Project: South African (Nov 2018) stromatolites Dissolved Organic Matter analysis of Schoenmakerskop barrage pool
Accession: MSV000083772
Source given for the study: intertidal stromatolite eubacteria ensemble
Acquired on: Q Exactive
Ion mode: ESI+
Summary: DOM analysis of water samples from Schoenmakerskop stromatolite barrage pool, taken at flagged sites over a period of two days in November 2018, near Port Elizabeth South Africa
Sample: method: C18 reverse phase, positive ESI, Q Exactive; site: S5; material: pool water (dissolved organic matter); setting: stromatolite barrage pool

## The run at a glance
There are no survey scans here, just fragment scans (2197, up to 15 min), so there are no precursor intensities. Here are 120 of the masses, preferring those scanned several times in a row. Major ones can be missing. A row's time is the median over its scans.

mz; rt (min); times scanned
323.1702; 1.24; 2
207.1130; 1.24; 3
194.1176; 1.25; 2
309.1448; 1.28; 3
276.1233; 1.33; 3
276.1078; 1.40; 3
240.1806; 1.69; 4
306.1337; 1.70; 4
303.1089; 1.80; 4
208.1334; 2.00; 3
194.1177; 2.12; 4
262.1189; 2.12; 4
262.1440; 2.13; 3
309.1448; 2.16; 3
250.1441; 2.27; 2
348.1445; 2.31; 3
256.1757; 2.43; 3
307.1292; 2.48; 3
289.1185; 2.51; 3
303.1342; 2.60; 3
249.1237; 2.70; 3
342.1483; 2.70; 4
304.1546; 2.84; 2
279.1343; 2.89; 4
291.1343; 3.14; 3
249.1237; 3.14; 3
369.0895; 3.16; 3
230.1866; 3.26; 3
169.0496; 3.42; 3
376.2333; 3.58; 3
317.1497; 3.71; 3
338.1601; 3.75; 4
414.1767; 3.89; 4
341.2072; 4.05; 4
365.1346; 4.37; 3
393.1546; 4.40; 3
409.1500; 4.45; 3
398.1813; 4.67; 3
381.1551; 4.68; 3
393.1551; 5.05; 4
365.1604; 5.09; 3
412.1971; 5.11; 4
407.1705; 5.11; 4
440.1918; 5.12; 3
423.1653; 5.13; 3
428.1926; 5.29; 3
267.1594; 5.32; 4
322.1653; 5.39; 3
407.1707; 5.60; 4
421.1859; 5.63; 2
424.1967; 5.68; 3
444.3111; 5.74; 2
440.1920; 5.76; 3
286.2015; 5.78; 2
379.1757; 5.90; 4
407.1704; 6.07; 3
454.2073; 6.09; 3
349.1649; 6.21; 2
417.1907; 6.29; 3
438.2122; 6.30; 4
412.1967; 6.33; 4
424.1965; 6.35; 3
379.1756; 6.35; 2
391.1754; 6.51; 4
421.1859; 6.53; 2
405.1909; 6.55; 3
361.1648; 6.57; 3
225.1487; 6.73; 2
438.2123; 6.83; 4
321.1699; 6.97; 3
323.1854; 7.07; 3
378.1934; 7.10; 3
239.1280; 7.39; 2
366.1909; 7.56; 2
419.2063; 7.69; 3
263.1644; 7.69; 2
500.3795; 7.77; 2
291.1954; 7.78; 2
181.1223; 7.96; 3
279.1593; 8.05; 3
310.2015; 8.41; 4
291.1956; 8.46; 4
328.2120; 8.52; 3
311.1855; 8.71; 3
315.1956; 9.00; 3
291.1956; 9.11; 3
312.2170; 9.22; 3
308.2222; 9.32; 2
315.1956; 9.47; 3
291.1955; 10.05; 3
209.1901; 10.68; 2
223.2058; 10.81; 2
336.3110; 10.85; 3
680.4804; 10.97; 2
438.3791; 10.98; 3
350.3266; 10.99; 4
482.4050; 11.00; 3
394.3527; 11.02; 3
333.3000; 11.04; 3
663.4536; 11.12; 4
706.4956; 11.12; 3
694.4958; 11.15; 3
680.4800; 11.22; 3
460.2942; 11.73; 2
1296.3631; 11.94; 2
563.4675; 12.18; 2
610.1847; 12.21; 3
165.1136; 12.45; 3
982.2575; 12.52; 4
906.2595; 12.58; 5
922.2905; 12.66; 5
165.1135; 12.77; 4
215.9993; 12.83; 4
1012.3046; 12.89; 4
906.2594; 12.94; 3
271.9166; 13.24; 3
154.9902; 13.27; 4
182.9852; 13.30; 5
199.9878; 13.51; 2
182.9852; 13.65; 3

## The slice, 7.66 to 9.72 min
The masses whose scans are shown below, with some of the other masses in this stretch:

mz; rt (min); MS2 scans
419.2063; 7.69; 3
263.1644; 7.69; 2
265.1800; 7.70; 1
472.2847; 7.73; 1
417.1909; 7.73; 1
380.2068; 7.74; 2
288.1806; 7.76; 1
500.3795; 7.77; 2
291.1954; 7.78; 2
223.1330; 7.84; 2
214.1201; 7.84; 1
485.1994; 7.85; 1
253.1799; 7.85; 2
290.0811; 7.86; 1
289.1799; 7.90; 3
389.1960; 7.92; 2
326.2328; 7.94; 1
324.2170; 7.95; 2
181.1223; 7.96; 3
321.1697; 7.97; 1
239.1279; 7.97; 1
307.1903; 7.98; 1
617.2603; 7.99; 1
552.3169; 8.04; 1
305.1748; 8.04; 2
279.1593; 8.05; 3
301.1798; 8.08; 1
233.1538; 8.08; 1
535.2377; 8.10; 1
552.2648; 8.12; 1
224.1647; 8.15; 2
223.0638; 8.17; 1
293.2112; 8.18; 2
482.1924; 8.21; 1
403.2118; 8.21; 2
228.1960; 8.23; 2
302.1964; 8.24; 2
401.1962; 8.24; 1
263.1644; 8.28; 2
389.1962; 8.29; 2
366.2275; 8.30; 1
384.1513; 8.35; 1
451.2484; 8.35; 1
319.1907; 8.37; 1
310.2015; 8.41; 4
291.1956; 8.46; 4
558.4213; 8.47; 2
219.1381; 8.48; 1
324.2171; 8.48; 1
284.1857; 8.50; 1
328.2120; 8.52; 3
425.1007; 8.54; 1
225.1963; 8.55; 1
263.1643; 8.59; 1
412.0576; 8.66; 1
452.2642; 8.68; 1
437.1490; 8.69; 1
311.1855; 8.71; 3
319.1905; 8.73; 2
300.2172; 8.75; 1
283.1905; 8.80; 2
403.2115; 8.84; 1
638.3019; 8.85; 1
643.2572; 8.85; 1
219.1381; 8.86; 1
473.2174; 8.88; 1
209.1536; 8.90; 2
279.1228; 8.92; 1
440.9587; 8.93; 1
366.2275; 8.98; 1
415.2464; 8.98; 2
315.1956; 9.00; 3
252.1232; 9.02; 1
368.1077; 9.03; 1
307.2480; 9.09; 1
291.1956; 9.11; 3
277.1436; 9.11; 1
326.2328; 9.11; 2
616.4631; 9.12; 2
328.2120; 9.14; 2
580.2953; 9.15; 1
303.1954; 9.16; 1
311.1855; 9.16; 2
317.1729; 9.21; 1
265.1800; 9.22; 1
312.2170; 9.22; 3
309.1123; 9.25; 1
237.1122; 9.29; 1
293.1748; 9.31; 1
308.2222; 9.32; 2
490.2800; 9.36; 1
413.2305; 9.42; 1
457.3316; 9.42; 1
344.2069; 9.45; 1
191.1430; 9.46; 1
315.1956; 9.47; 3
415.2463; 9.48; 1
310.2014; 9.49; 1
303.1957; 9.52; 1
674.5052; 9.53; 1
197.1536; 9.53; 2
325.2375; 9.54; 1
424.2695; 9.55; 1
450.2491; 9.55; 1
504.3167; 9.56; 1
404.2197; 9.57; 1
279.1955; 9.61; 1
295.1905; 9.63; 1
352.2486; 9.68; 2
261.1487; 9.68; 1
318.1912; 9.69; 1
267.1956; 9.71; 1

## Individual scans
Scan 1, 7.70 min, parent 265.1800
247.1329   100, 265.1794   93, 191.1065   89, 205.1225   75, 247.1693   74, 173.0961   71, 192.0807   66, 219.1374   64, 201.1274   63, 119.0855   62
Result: The ion is C16H25O3+.
Peak assignments: m/z 265.1794 C16H25O3+ precursor; m/z 247.1693 C16H23O2+ loss of H2O; m/z 219.1374 C14H19O2+ loss of C2H6O; m/z 205.1225 C13H17O2+ loss of C3H8O; m/z 201.1274 C14H17O+; m/z 191.1065 C12H15O2+ loss of C4H10O; m/z 119.0855 C9H11+

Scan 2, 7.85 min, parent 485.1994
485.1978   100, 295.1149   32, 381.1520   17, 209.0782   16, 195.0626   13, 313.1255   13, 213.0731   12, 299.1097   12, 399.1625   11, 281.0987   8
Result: C21H34NaO11+; most likely C21H34O11 as [M+Na]+. No structure assigned. Likely class: Carboxylic acids and derivatives.
Chance of each structure for C21H34O11 [M+Na]+: COC(=O)CC(C)OC(=O)CC(C)OC(=O)CC(C)OC(=O)CC(C)OC(=O)CC(C)O (in silico), p=13%; other, p=87%
Peak assignments: m/z 485.1978 C21H34NaO11+ precursor; m/z 399.1625 C17H28NaO9+ loss of C4H6O2; m/z 381.1520 C17H26NaO8+; m/z 313.1255 C13H22NaO7+; m/z 299.1097 C12H20NaO7+; m/z 295.1149 C13H20NaO6+; m/z 281.0987 C12H18NaO6+; m/z 213.0731 C8H14NaO5+; m/z 209.0782 C9H14NaO4+; m/z 195.0626 C8H12NaO4+

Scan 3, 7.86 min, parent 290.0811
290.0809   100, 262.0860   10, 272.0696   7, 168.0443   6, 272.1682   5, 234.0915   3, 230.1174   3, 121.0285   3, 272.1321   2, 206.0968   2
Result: The ion is C18H12NO3+.
Peak assignments: m/z 290.0809 C18H12NO3+ precursor; m/z 272.0696 C18H10NO2+ loss of H2O; m/z 262.0860 C17H12NO2+ loss of CO; m/z 234.0915 C16H12NO+ loss of C2O2; m/z 206.0968 C15H12N+ loss of C3O3; m/z 168.0443 C11H6NO+; m/z 121.0285 C7H5O2+

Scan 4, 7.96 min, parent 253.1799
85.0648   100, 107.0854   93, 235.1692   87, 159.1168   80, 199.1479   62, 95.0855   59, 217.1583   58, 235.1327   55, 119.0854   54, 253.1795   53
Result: The ion is C15H25O3+.
Peak assignments: m/z 253.1795 C15H25O3+ precursor; m/z 235.1692 C15H23O2+ loss of H2O; m/z 217.1583 C15H21O+ loss of 2 H2O; m/z 199.1479 C15H19+ loss of 3 H2O; m/z 159.1168 C12H15+; m/z 119.0854 C9H11+; m/z 107.0854 C8H11+; m/z 95.0855 C7H11+; m/z 85.0648 C5H9O+

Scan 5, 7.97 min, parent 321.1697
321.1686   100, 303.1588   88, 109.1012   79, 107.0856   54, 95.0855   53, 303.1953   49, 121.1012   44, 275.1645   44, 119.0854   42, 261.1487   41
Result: The ion is C18H25O5+.
Peak assignments: m/z 321.1686 C18H25O5+ precursor; m/z 303.1588 C18H23O4+ loss of H2O; m/z 275.1645 C17H23O3+ loss of CH2O2; m/z 261.1487 C16H21O3+ loss of C2H4O2; m/z 119.0854 C9H11+; m/z 109.1012 C8H13+; m/z 107.0856 C8H11+; m/z 95.0855 C7H11+

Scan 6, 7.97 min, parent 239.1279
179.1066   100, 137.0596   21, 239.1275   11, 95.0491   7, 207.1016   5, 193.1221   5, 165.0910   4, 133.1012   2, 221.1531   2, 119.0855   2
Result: C13H19O4+; most likely C13H18O4 as [M+H]+. No structure assigned.
Peak assignments: m/z 239.1275 C13H19O4+ precursor; m/z 207.1016 C12H15O3+ loss of CH4O; m/z 193.1221 C12H17O2+ loss of CH2O2; m/z 179.1066 C11H15O2+ loss of C2H4O2; m/z 165.0910 C10H13O2+ loss of C3H6O2; m/z 137.0596 C8H9O2+; m/z 95.0491 C6H7O+

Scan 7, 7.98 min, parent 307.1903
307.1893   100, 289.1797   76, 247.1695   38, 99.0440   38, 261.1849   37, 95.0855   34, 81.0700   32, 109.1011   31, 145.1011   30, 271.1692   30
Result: The ion is C18H27O4+.
Peak assignments: m/z 307.1893 C18H27O4+ precursor; m/z 289.1797 C18H25O3+ loss of H2O; m/z 271.1692 C18H23O2+ loss of 2 H2O; m/z 261.1849 C17H25O2+ loss of CH2O2; m/z 247.1695 C16H23O2+ loss of C2H4O2; m/z 145.1011 C11H13+; m/z 109.1011 C8H13+; m/z 99.0440 C5H7O2+; m/z 95.0855 C7H11+; m/z 81.0700 C6H9+

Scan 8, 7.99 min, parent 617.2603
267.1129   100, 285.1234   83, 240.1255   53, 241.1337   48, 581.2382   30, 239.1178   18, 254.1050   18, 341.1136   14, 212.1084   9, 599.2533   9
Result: C33H37N4O8+; most likely C33H36N4O8 as [M+H]+. No structure assigned. Likely class: Tetrapyrroles and derivatives.
Peak assignments: m/z 581.2382 C33H33N4O6+ loss of 2 H2O; m/z 341.1136 C18H17N2O5+; m/z 285.1234 C16H17N2O3+; m/z 267.1129 C16H15N2O2+; m/z 254.1050 C15H14N2O2+•; m/z 241.1337 C15H17N2O+; m/z 240.1255 C15H16N2O+•; m/z 239.1178 C15H15N2O+

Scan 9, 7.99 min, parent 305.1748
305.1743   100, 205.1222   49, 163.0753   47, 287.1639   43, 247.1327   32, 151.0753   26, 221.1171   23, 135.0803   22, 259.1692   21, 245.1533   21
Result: The ion is C18H25O4+.
Peak assignments: m/z 305.1743 C18H25O4+ precursor; m/z 287.1639 C18H23O3+ loss of H2O; m/z 259.1692 C17H23O2+ loss of CH2O2; m/z 247.1327 C15H19O3+ loss of C3H6O; m/z 245.1533 C16H21O2+ loss of C2H4O2; m/z 221.1171 C13H17O3+ loss of C5H8O; m/z 205.1222 C13H17O2+; m/z 163.0753 C10H11O2+; m/z 151.0753 C9H11O2+; m/z 135.0803 C9H11O+

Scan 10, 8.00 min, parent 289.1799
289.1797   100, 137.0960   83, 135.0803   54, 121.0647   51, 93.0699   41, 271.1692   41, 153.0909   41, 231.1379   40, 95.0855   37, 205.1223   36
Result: The ion is C18H25O3+.
Peak assignments: m/z 289.1797 C18H25O3+ precursor; m/z 271.1692 C18H23O2+ loss of H2O; m/z 231.1379 C15H19O2+ loss of C3H6O; m/z 205.1223 C13H17O2+ loss of C5H8O; m/z 153.0909 C9H13O2+; m/z 137.0960 C9H13O+; m/z 135.0803 C9H11O+; m/z 121.0647 C8H9O+; m/z 95.0855 C7H11+; m/z 93.0699 C7H9+

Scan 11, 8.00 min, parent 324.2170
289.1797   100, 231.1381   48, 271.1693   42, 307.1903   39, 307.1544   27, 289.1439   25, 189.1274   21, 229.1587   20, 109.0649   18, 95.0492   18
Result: C18H30NO4+; most likely C18H26O4 as [M+NH4]+. No structure assigned.
Peak assignments: m/z 307.1903 C18H27O4+ loss of NH3; m/z 289.1797 C18H25O3+ loss of H2O + NH3; m/z 271.1693 C18H23O2+ loss of 2 H2O + NH3; m/z 231.1381 C15H19O2+; m/z 229.1587 C16H21O+; m/z 189.1274 C13H17O+; m/z 109.0649 C7H9O+; m/z 95.0492 C6H7O+

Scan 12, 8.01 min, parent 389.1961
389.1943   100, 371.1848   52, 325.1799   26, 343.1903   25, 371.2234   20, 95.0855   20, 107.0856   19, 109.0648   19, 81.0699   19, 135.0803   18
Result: The ion is C22H29O6+.
Peak assignments: m/z 389.1943 C22H29O6+ precursor; m/z 371.1848 C22H27O5+ loss of H2O; m/z 343.1903 C21H27O4+ loss of CH2O2; m/z 325.1799 C21H25O3+ loss of CH2O2 + H2O; m/z 135.0803 C9H11O+; m/z 109.0648 C7H9O+; m/z 107.0856 C8H11+; m/z 95.0855 C7H11+; m/z 81.0699 C6H9+

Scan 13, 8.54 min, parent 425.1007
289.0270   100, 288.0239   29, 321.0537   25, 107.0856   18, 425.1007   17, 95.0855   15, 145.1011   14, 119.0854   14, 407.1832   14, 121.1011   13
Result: By mass alone: 145.1011 C11H13+, 119.0854 C9H11+, 107.0856 C8H11+, 95.0855 C7H11+.

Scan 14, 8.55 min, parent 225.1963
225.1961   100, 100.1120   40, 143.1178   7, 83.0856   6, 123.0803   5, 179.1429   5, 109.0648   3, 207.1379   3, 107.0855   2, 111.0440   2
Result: [M+H]+ of C13H24N2O; best candidate, uncertain: Dicyclohexylurea, O=C(NC1CCCCC1)NC1CCCCC1.
Chance of each structure for C13H24N2O [M+H]+: Dicyclohexylurea, O=C(NC1CCCCC1)NC1CCCCC1, p=70%; other, p=30%
Peak assignments: m/z 225.1961 C13H25N2O+ precursor; m/z 179.1429 C12H19O+ loss of CH6N2; m/z 143.1178 C7H15N2O+ loss of C6H10; m/z 109.0648 C7H9O+; m/z 107.0855 C8H11+; m/z 100.1120 C6H14N+; m/z 83.0856 C6H11+

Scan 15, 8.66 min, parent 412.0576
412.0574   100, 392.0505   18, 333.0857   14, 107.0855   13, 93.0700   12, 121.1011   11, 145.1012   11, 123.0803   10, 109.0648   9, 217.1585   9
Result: The ion is C17H13F3N3O4S+. This scan alone may not settle the call.

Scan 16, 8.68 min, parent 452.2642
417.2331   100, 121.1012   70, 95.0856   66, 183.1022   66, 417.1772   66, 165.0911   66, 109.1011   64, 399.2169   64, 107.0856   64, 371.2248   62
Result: The ion is C24H38NO7+.
Peak assignments: m/z 399.2169 C24H31O5+ loss of 2 H2O + NH3; m/z 183.1022 C10H15O3+; m/z 165.0911 C10H13O2+; m/z 109.1011 C8H13+; m/z 107.0856 C8H11+; m/z 95.0856 C7H11+

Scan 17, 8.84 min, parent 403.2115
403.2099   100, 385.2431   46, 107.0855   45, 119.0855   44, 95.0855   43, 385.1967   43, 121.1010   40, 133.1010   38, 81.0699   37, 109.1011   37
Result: The ion is C23H31O6+.
Peak assignments: m/z 403.2099 C23H31O6+ precursor; m/z 119.0855 C9H11+; m/z 109.1011 C8H13+; m/z 107.0855 C8H11+; m/z 95.0855 C7H11+; m/z 81.0699 C6H9+

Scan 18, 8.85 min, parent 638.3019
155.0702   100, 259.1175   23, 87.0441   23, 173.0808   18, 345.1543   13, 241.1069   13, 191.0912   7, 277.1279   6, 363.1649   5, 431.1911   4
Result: [M+NH4]+ of C28H44O15, probably CC(O)CC(=O)OC(C)CC(=O)OC(C)CC(=O)OC(C)CC(=O)OC(C)CC(=O)OC(C)CC(=O)OC(C)CC(=O)O. Likely class: Carboxylic acids and derivatives.
Chance of each structure for C28H44O15 [M+NH4]+: CC(O)CC(=O)OC(C)CC(=O)OC(C)CC(=O)OC(C)CC(=O)OC(C)CC(=O)OC(C)CC(=O)OC(C)CC(=O)O, p=75%; other, p=25%
Peak assignments: m/z 363.1649 C16H27O9+; m/z 345.1543 C16H25O8+; m/z 277.1279 C12H21O7+; m/z 259.1175 C12H19O6+; m/z 241.1069 C12H17O5+; m/z 191.0912 C8H15O5+; m/z 173.0808 C8H13O4+; m/z 155.0702 C8H11O3+; m/z 87.0441 C4H7O2+

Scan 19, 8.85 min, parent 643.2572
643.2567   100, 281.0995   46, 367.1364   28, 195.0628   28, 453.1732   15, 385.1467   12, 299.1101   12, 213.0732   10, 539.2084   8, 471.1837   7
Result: Comes out with scan 18, and together they fit one molecule, C28H44O15, as [M+NH4]+ there and [M+Na]+ here. [M+Na]+ of C28H44O15, probably CC(O)CC(=O)OC(C)CC(=O)OC(C)CC(=O)OC(C)CC(=O)OC(C)CC(=O)OC(C)CC(=O)OC(C)CC(=O)O. Likely class: Carboxylic acids and derivatives.
Chance of each structure for C28H44O15 [M+Na]+: CC(O)CC(=O)OC(C)CC(=O)OC(C)CC(=O)OC(C)CC(=O)OC(C)CC(=O)OC(C)CC(=O)OC(C)CC(=O)O, p=79%; other, p=21%
Peak assignments: m/z 643.2567 C28H44NaO15+ precursor; m/z 539.2084 C24H36NaO12+; m/z 471.1837 C20H32NaO11+; m/z 453.1732 C20H30NaO10+; m/z 385.1467 C16H26NaO9+; m/z 367.1364 C16H24NaO8+; m/z 299.1101 C12H20NaO7+; m/z 281.0995 C12H18NaO6+; m/z 213.0732 C8H14NaO5+; m/z 195.0628 C8H12NaO4+

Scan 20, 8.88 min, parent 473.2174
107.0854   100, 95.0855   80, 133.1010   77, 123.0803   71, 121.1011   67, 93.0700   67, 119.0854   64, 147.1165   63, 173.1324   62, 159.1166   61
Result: Tentative composition C26H33O8+.
Peak assignments: m/z 173.1324 C13H17+; m/z 159.1166 C12H15+; m/z 147.1165 C11H15+; m/z 119.0854 C9H11+; m/z 107.0854 C8H11+; m/z 95.0855 C7H11+; m/z 93.0700 C7H9+

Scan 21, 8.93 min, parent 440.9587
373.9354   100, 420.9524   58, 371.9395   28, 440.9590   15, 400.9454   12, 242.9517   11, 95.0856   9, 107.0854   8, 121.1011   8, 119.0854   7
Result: Precursor loses HF to 420.9524. By mass alone: 119.0854 C9H11+, 107.0854 C8H11+, 95.0856 C7H11+.

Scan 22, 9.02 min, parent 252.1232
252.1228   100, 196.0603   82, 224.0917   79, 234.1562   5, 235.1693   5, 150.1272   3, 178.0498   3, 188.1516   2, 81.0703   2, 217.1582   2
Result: [M+H]+ of C13H17NO4, probably CCOC(=O)c1cc(C(=O)OCC)c(C)nc1C. Likely class: Pyridines and derivatives.
Chance of each structure for C13H17NO4 [M+H]+: CCOC(=O)c1cc(C(=O)OCC)c(C)nc1C, p=71%; diethyl 2-ethylpyridine-3,5-dicarboxylate, CCOC(=O)c1cnc(CC)c(C(=O)OCC)c1, p=8%; other, p=21%
Peak assignments: m/z 252.1228 C13H18NO4+ precursor; m/z 224.0917 C11H14NO4+ loss of C2H4; m/z 196.0603 C9H10NO4+ loss of C4H8

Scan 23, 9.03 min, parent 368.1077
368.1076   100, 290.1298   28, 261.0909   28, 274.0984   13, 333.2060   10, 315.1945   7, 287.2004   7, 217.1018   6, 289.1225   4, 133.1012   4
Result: [M+H]+ of C16H18FN3O4S; a weak lead is CC(C)c1nc(N(C)S(C)(=O)=O)nc(-c2ccc(F)cc2)c1C(=O)O or something close to it.
Chance of each structure for C16H18FN3O4S [M+H]+: CC(C)c1nc(N(C)S(C)(=O)=O)nc(-c2ccc(F)cc2)c1C(=O)O, p=28%; other, p=72%
Peak assignments: m/z 368.1076 C16H19FN3O4S+ precursor; m/z 290.1298 C15H17FN3O2+ loss of CH2O2S; m/z 289.1225 C15H16FN3O2+•; m/z 274.0984 C14H13FN3O2+ loss of C2H6O2S; m/z 261.0909 C10H17N2O4S+; m/z 217.1018 C14H14FO+

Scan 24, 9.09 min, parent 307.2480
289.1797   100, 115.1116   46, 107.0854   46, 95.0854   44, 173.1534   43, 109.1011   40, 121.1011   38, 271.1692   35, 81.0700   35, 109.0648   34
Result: C16H35O5+; most likely C16H34O5 as [M+H]+. No structure assigned. Likely class: Organooxygen compounds.
Chance of each structure for C16H34O5 [M+H]+: CCCCOCC(C)OCC(C)OCC(C)OCC(C)O, p=9%; 2-[2-[2-(2-butoxypropoxy)propoxy]propoxy]propan-1-ol, CCCCOC(C)COC(C)COC(C)COC(C)CO, p=3%; other, p=88%
Peak assignments: m/z 173.1534 C10H21O2+; m/z 115.1116 C7H15O+; m/z 109.1011 C8H13+; m/z 109.0648 C7H9O+; m/z 107.0854 C8H11+; m/z 95.0854 C7H11+; m/z 81.0700 C6H9+

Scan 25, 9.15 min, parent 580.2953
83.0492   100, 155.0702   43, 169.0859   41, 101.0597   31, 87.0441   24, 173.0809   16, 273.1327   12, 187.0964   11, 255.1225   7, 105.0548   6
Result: C26H46NO13+; most likely C26H42O13 as [M+NH4]+. No structure assigned. Likely class: Carboxylic acids and derivatives.
Peak assignments: m/z 273.1327 C13H21O6+; m/z 255.1225 C13H19O5+; m/z 187.0964 C9H15O4+; m/z 173.0809 C8H13O4+; m/z 169.0859 C9H13O3+; m/z 155.0702 C8H11O3+; m/z 105.0548 C4H9O3+; m/z 101.0597 C5H9O2+; m/z 87.0441 C4H7O2+; m/z 83.0492 C5H7O+

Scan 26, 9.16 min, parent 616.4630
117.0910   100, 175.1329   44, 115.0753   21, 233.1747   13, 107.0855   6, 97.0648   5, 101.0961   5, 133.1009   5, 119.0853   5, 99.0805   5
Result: [M+NH4]+ of C30H62O11; best candidate, uncertain: PPG (10), CC(O)COC(C)COC(C)COC(C)COC(C)COC(C)COC(C)COC(C)COC(C)COC(C)CO.
Chance of each structure for C30H62O11 [M+NH4]+: PPG (10), CC(O)COC(C)COC(C)COC(C)COC(C)COC(C)COC(C)COC(C)COC(C)COC(C)CO, p=67%; CC(O)COC(C)COC(C)COC(C)COC(C)COCC(C)OCC(C)OCC(C)OCC(C)OCC(C)O, p=7%; other, p=26%
Peak assignments: m/z 233.1747 C12H25O4+; m/z 175.1329 C9H19O3+; m/z 119.0853 C9H11+; m/z 117.0910 C6H13O2+; m/z 115.0753 C6H11O2+; m/z 107.0855 C8H11+; m/z 101.0961 C6H13O+; m/z 99.0805 C6H11O+; m/z 97.0648 C6H9O+

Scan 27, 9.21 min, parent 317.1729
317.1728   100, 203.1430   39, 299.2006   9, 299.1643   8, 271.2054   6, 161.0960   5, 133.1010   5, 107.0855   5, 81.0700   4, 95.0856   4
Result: By mass alone: 107.0855 C8H11+, 95.0856 C7H11+, 81.0700 C6H9+. Ranked ion formulas (unconfirmed): C17H26NaO4+ 0.08.

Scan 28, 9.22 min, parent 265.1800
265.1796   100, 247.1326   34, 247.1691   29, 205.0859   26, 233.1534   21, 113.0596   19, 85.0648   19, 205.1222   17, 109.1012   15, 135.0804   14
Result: The ion is C16H25O3+.
Peak assignments: m/z 265.1796 C16H25O3+ precursor; m/z 247.1691 C16H23O2+ loss of H2O; m/z 233.1534 C15H21O2+ loss of CH4O; m/z 205.1222 C13H17O2+ loss of C3H8O; m/z 135.0804 C9H11O+; m/z 113.0596 C6H9O2+; m/z 109.1012 C8H13+; m/z 85.0648 C5H9O+

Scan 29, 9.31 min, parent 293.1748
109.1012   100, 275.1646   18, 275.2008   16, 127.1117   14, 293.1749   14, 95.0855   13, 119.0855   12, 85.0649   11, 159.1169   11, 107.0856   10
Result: The ion is C17H25O4+. This scan alone may not settle the call.
Peak assignments: m/z 293.1749 C17H25O4+ precursor; m/z 275.1646 C17H23O3+ loss of H2O; m/z 159.1169 C12H15+; m/z 127.1117 C8H15O+; m/z 119.0855 C9H11+; m/z 109.1012 C8H13+; m/z 107.0856 C8H11+; m/z 95.0855 C7H11+; m/z 85.0649 C5H9O+

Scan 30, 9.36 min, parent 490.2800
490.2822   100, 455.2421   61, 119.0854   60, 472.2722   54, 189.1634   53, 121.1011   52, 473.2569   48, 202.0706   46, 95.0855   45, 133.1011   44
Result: Tentative composition C27H40NO7+. This scan alone may not settle the call.
Peak assignments: m/z 490.2822 C27H40NO7+ precursor; m/z 455.2421 C27H35O6+ loss of H2O + NH3; m/z 202.0706 C8H12NO5+; m/z 189.1634 C14H21+; m/z 119.0854 C9H11+; m/z 95.0855 C7H11+

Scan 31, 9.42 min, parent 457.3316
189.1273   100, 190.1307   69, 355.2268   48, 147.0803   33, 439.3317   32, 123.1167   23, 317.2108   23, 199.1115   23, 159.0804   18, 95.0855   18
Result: C29H45O4+; most likely C29H44O4 as [M+H]+. No structure assigned.
Chance of each structure for C29H44O4 [M+H]+: Callystatin A, CCC(C=CC1CC=CC(=O)O1)=CC(C)CC=CC(C)=CC(C)C(=O)C(C)C(O)C(C)CC, p=16%; CC(C)=CCCC1=C2C(CC3(C)C2CC(O)C2C4(C)CCC(O)C(C)C4CCC23C)OC1=O, p=3%; other, p=81%
Peak assignments: m/z 355.2268 C23H31O3+; m/z 317.2108 C20H29O3+; m/z 199.1115 C14H15O+; m/z 189.1273 C13H17O+; m/z 159.0804 C11H11O+; m/z 147.0803 C10H11O+; m/z 123.1167 C9H15+; m/z 95.0855 C7H11+

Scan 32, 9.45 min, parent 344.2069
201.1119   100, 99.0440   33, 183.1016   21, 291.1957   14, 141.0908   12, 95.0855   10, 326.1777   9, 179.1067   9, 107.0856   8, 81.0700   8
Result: Tentative composition C17H30NO6+. This scan alone may not settle the call.
Peak assignments: m/z 201.1119 C10H17O4+; m/z 183.1016 C10H15O3+; m/z 179.1067 C11H15O2+; m/z 141.0908 C8H13O2+; m/z 107.0856 C8H11+; m/z 99.0440 C5H7O2+; m/z 95.0855 C7H11+; m/z 81.0700 C6H9+

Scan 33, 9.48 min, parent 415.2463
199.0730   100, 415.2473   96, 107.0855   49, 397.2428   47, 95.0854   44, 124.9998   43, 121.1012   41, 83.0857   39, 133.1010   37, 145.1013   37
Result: Likely bis(2-butoxyethyl) 2-(3-hydroxybutoxy)ethyl phosphate, CCCCOCCOP(=O)(OCCOCCCC)OCCOCCC(C)O or a close isomer (C18H39O8P, [M+H]+). Likely class: Organic phosphoric acids and derivatives. This scan alone may not settle the call.
Peak assignments: m/z 415.2473 C18H40O8P+ precursor; m/z 199.0730 C6H16O5P+; m/z 145.1013 C11H13+; m/z 124.9998 C2H6O4P+; m/z 107.0855 C8H11+; m/z 95.0854 C7H11+; m/z 83.0857 C6H11+

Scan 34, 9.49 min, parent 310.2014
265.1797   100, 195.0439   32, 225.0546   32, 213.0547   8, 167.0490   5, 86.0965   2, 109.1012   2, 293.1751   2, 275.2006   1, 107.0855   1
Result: Tentative composition C17H28NO4+.
Peak assignments: m/z 265.1797 C16H25O3+ loss of CH3NO; m/z 167.0490 C12H7O+

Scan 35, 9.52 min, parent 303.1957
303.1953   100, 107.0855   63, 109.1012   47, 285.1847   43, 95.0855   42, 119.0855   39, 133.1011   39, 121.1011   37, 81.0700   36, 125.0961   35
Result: Level 3: related to the [M+H-H2O]+ ion of 7-hydroxy-10-(hydroxymethyl)-4,8,11,15-tetramethylbicyclo[11.2.0]pentadeca-4,8,14-trien-6-one, CC1=CC(=O)C(O)C(C)=CC(CO)C(C)CC2C=C(C)C2CC1, with +O -CH2 (+1.9793 Da). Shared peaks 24, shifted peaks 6. Ion formula C19H27O3+. The formula is firmer than the structure.
Peak assignments: m/z 303.1953 C19H27O3+ precursor; m/z 285.1847 C19H25O2+ loss of H2O; m/z 125.0961 C8H13O+; m/z 119.0855 C9H11+; m/z 109.1012 C8H13+; m/z 107.0855 C8H11+; m/z 95.0855 C7H11+; m/z 81.0700 C6H9+

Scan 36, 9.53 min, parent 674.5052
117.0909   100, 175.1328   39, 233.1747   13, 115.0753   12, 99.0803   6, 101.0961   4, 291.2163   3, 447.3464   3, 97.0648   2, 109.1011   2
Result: [M+NH4]+ of C33H68O12, probably PPG (11), CC(O)COC(C)COC(C)COC(C)COC(C)COC(C)COC(C)COC(C)COC(C)COC(C)COC(C)CO. Likely class: Organooxygen compounds.
Chance of each structure for C33H68O12 [M+NH4]+: PPG (11), CC(O)COC(C)COC(C)COC(C)COC(C)COC(C)COC(C)COC(C)COC(C)COC(C)COC(C)CO, p=71%; other, p=29%
Peak assignments: m/z 233.1747 C12H25O4+; m/z 175.1328 C9H19O3+; m/z 117.0909 C6H13O2+; m/z 115.0753 C6H11O2+; m/z 99.0803 C6H11O+

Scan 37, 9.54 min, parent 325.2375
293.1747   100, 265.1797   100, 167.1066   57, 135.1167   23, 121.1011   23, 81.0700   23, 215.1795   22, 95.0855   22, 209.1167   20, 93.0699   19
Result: The ion is C19H33O4+.
Peak assignments: m/z 265.1797 C16H25O3+ loss of C3H8O; m/z 215.1795 C16H23+; m/z 209.1167 C12H17O3+; m/z 167.1066 C10H15O2+; m/z 135.1167 C10H15+; m/z 95.0855 C7H11+; m/z 93.0699 C7H9+; m/z 81.0700 C6H9+

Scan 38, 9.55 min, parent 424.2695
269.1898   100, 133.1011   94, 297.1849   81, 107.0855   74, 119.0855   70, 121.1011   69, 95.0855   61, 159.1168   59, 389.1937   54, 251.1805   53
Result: C23H38NO6+; most likely C23H34O6 as [M+NH4]+. No structure assigned.
Peak assignments: m/z 297.1849 C20H25O2+; m/z 159.1168 C12H15+; m/z 119.0855 C9H11+; m/z 107.0855 C8H11+; m/z 95.0855 C7H11+

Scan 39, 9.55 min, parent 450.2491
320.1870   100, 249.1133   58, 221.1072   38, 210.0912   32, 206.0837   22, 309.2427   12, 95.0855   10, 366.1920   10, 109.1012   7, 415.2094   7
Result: Tentative composition C25H32N5O3+. This scan alone may not settle the call.
Chance of each structure for C25H31N5O3 [M+H]+: CCCCC(=O)N(Cc1ccc(-c2ccccc2-c2nnnn2C)cc1)C(C(=O)O)C(C)C, p=24%; CCCCC(=O)N(Cc1ccc(-c2ccccc2-c2nnn(C)n2)cc1)C(C(=O)O)C(C)C, p=6%; other, p=70%
Peak assignments: m/z 366.1920 C20H24N5O2+ loss of C5H8O; m/z 320.1870 C19H22N5+; m/z 249.1133 C15H13N4+; m/z 221.1072 C15H13N2+; m/z 210.0912 C14H12NO+; m/z 206.0837 C14H10N2+•; m/z 109.1012 C8H13+; m/z 95.0855 C7H11+

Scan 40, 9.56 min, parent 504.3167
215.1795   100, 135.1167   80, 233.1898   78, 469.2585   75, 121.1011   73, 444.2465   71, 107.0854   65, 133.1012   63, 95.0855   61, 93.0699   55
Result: C25H46NO9+; most likely C25H42O9 as [M+NH4]+. No structure assigned.
Peak assignments: m/z 233.1898 C16H25O+; m/z 215.1795 C16H23+; m/z 135.1167 C10H15+; m/z 107.0854 C8H11+; m/z 95.0855 C7H11+; m/z 93.0699 C7H9+

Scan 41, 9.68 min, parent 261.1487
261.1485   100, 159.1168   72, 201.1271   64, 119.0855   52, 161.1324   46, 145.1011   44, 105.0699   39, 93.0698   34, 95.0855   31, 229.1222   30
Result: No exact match. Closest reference: 7alpha-Hydroxydehydrocostus lactone, C=C1CCC2(O)C(=C)C(=O)OC2C2C(=C)CCC12 ([M+H]+ 247.1329), shifted by +14.0157 (+CH2). (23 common, 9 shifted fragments) Ion C16H21O3+, neutral C16H20O3. The link is tentative.
Peak assignments: m/z 261.1485 C16H21O3+ precursor; m/z 229.1222 C15H17O2+ loss of CH4O; m/z 201.1271 C14H17O+ loss of C2H4O2; m/z 161.1324 C12H17+; m/z 159.1168 C12H15+; m/z 145.1011 C11H13+; m/z 119.0855 C9H11+; m/z 105.0699 C8H9+; m/z 95.0855 C7H11+; m/z 93.0698 C7H9+

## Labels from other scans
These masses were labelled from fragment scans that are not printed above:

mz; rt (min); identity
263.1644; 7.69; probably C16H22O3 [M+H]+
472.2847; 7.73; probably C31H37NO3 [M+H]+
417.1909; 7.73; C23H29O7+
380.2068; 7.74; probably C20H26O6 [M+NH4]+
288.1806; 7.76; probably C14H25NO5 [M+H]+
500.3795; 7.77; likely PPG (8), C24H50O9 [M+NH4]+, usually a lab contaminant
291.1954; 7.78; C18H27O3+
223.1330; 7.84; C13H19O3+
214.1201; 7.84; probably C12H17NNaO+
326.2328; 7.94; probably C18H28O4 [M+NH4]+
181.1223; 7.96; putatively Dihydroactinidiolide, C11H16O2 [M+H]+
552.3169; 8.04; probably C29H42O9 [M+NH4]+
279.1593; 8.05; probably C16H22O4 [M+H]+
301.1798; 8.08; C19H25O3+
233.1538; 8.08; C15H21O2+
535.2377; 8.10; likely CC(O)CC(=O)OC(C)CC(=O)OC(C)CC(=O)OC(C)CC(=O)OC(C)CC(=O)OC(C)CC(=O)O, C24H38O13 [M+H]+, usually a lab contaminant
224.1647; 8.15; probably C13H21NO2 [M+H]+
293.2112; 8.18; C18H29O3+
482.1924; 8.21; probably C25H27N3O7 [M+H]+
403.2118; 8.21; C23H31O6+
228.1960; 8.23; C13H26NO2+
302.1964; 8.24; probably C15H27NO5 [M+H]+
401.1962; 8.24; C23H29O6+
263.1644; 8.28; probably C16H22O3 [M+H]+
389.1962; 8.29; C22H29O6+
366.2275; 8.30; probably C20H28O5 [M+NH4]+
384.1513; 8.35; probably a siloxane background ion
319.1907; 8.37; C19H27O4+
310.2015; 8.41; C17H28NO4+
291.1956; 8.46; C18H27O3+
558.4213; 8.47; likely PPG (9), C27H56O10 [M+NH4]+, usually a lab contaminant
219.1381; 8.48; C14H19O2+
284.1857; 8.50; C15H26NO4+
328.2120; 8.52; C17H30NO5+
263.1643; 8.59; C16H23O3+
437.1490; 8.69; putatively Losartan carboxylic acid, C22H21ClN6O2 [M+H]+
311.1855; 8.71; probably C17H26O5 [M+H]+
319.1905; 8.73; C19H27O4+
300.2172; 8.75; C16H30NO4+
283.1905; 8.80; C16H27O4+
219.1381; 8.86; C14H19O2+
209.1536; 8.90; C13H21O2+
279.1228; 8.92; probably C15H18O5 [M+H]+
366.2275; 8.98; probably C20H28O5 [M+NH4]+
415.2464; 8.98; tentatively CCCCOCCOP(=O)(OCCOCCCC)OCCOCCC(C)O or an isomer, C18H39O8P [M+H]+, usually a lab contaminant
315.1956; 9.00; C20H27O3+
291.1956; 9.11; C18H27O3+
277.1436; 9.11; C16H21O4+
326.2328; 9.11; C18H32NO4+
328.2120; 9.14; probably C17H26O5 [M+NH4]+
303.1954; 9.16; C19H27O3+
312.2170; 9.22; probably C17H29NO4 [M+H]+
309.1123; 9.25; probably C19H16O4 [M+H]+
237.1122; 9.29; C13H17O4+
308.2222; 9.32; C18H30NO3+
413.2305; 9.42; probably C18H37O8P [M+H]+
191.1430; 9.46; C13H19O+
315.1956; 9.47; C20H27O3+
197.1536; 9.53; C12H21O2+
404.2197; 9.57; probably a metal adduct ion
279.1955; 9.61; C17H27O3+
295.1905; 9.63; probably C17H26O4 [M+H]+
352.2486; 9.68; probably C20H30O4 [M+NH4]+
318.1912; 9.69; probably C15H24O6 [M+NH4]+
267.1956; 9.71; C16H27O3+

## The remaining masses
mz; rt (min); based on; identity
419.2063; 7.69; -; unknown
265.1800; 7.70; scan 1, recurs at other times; C16H25O3+ (perhaps background, or a peak's tail)
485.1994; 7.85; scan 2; probably C21H34O11 [M+Na]+
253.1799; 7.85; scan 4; C15H25O3+
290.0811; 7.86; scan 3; C18H12NO3+
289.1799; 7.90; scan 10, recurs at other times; C18H25O3+ (perhaps background, or a peak's tail)
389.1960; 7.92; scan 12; C22H29O6+
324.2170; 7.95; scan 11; probably C18H26O4 [M+NH4]+
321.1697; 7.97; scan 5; C18H25O5+
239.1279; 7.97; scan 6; probably C13H18O4 [M+H]+
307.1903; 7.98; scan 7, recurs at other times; C18H27O4+ (perhaps background, or a peak's tail)
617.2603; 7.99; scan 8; probably C33H36N4O8 [M+H]+
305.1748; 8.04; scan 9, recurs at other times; C18H25O4+ (perhaps background, or a peak's tail)
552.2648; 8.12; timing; probably [M+NH4]+ of the molecule that gives 535.2377 (C24H38O13), usually a lab contaminant
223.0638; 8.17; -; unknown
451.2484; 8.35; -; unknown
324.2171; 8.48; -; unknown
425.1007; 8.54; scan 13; unknown
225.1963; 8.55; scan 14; tentatively Dicyclohexylurea, C13H24N2O [M+H]+, usually a lab contaminant
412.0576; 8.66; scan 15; probably C17H13F3N3O4S+
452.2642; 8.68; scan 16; C24H38NO7+
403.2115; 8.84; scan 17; C23H31O6+
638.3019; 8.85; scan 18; likely CC(O)CC(=O)OC(C)CC(=O)OC(C)CC(=O)OC(C)CC(=O)OC(C)CC(=O)OC(C)CC(=O)OC(C)CC(=O)O, C28H44O15 [M+NH4]+, usually a lab contaminant
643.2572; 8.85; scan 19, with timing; probably [M+Na]+ of the molecule that gives 638.3019 (C28H44O15), usually a lab contaminant
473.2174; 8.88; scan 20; tentatively C26H33O8+
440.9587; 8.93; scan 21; unknown
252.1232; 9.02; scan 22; likely CCOC(=O)c1cc(C(=O)OCC)c(C)nc1C, C13H17NO4 [M+H]+
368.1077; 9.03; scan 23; tentatively CC(C)c1nc(N(C)S(C)(=O)=O)nc(-c2ccc(F)cc2)c1C(=O)O or an isomer, C16H18FN3O4S [M+H]+
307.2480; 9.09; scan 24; probably C16H34O5 [M+H]+
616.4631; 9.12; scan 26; tentatively PPG (10), C30H62O11 [M+NH4]+, usually a lab contaminant
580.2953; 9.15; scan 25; probably C26H42O13 [M+NH4]+
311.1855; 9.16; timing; probably [M+H]+ of the molecule that gives 328.2120 (C17H26O5)
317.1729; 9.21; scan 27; unknown
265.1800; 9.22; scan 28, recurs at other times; C16H25O3+ (perhaps background, or a peak's tail)
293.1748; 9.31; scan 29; probably C17H25O4+
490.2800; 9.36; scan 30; tentatively C27H40NO7+
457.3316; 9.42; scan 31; probably C29H44O4 [M+H]+
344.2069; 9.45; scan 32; tentatively C17H30NO6+
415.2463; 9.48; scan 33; likely bis(2-butoxyethyl) 2-(3-hydroxybutoxy)ethyl phosphate or an isomer, C18H39O8P [M+H]+, usually a lab contaminant
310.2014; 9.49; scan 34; tentatively C17H28NO4+
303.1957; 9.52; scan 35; C19H27O3+
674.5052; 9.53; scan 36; likely PPG (11), C33H68O12 [M+NH4]+, usually a lab contaminant
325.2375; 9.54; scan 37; C19H33O4+
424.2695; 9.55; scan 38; probably C23H34O6 [M+NH4]+
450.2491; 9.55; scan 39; tentatively C25H32N5O3+
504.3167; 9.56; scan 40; probably C25H42O9 [M+NH4]+
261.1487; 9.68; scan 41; probably C16H20O3 [M+H]+

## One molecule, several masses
- At 8.10 min, 2 masses probably come from one molecule, likely CC(O)CC(=O)OC(C)CC(=O)OC(C)CC(=O)OC(C)CC(=O)OC(C)CC(=O)OC(C)CC(=O)O (C24H38O13), usually a lab contaminant: 535.2377 [M+H]+ and 552.2648 [M+NH4]+.
- At 8.85 min, 2 masses probably come from one molecule, likely CC(O)CC(=O)OC(C)CC(=O)OC(C)CC(=O)OC(C)CC(=O)OC(C)CC(=O)OC(C)CC(=O)OC(C)CC(=O)O (C28H44O15), usually a lab contaminant: 638.3019 [M+NH4]+ and 643.2572 [M+Na]+.
- At 9.14 min, 2 masses probably come from one molecule, C17H26O5: 328.2120 [M+NH4]+ and 311.1855 [M+H]+.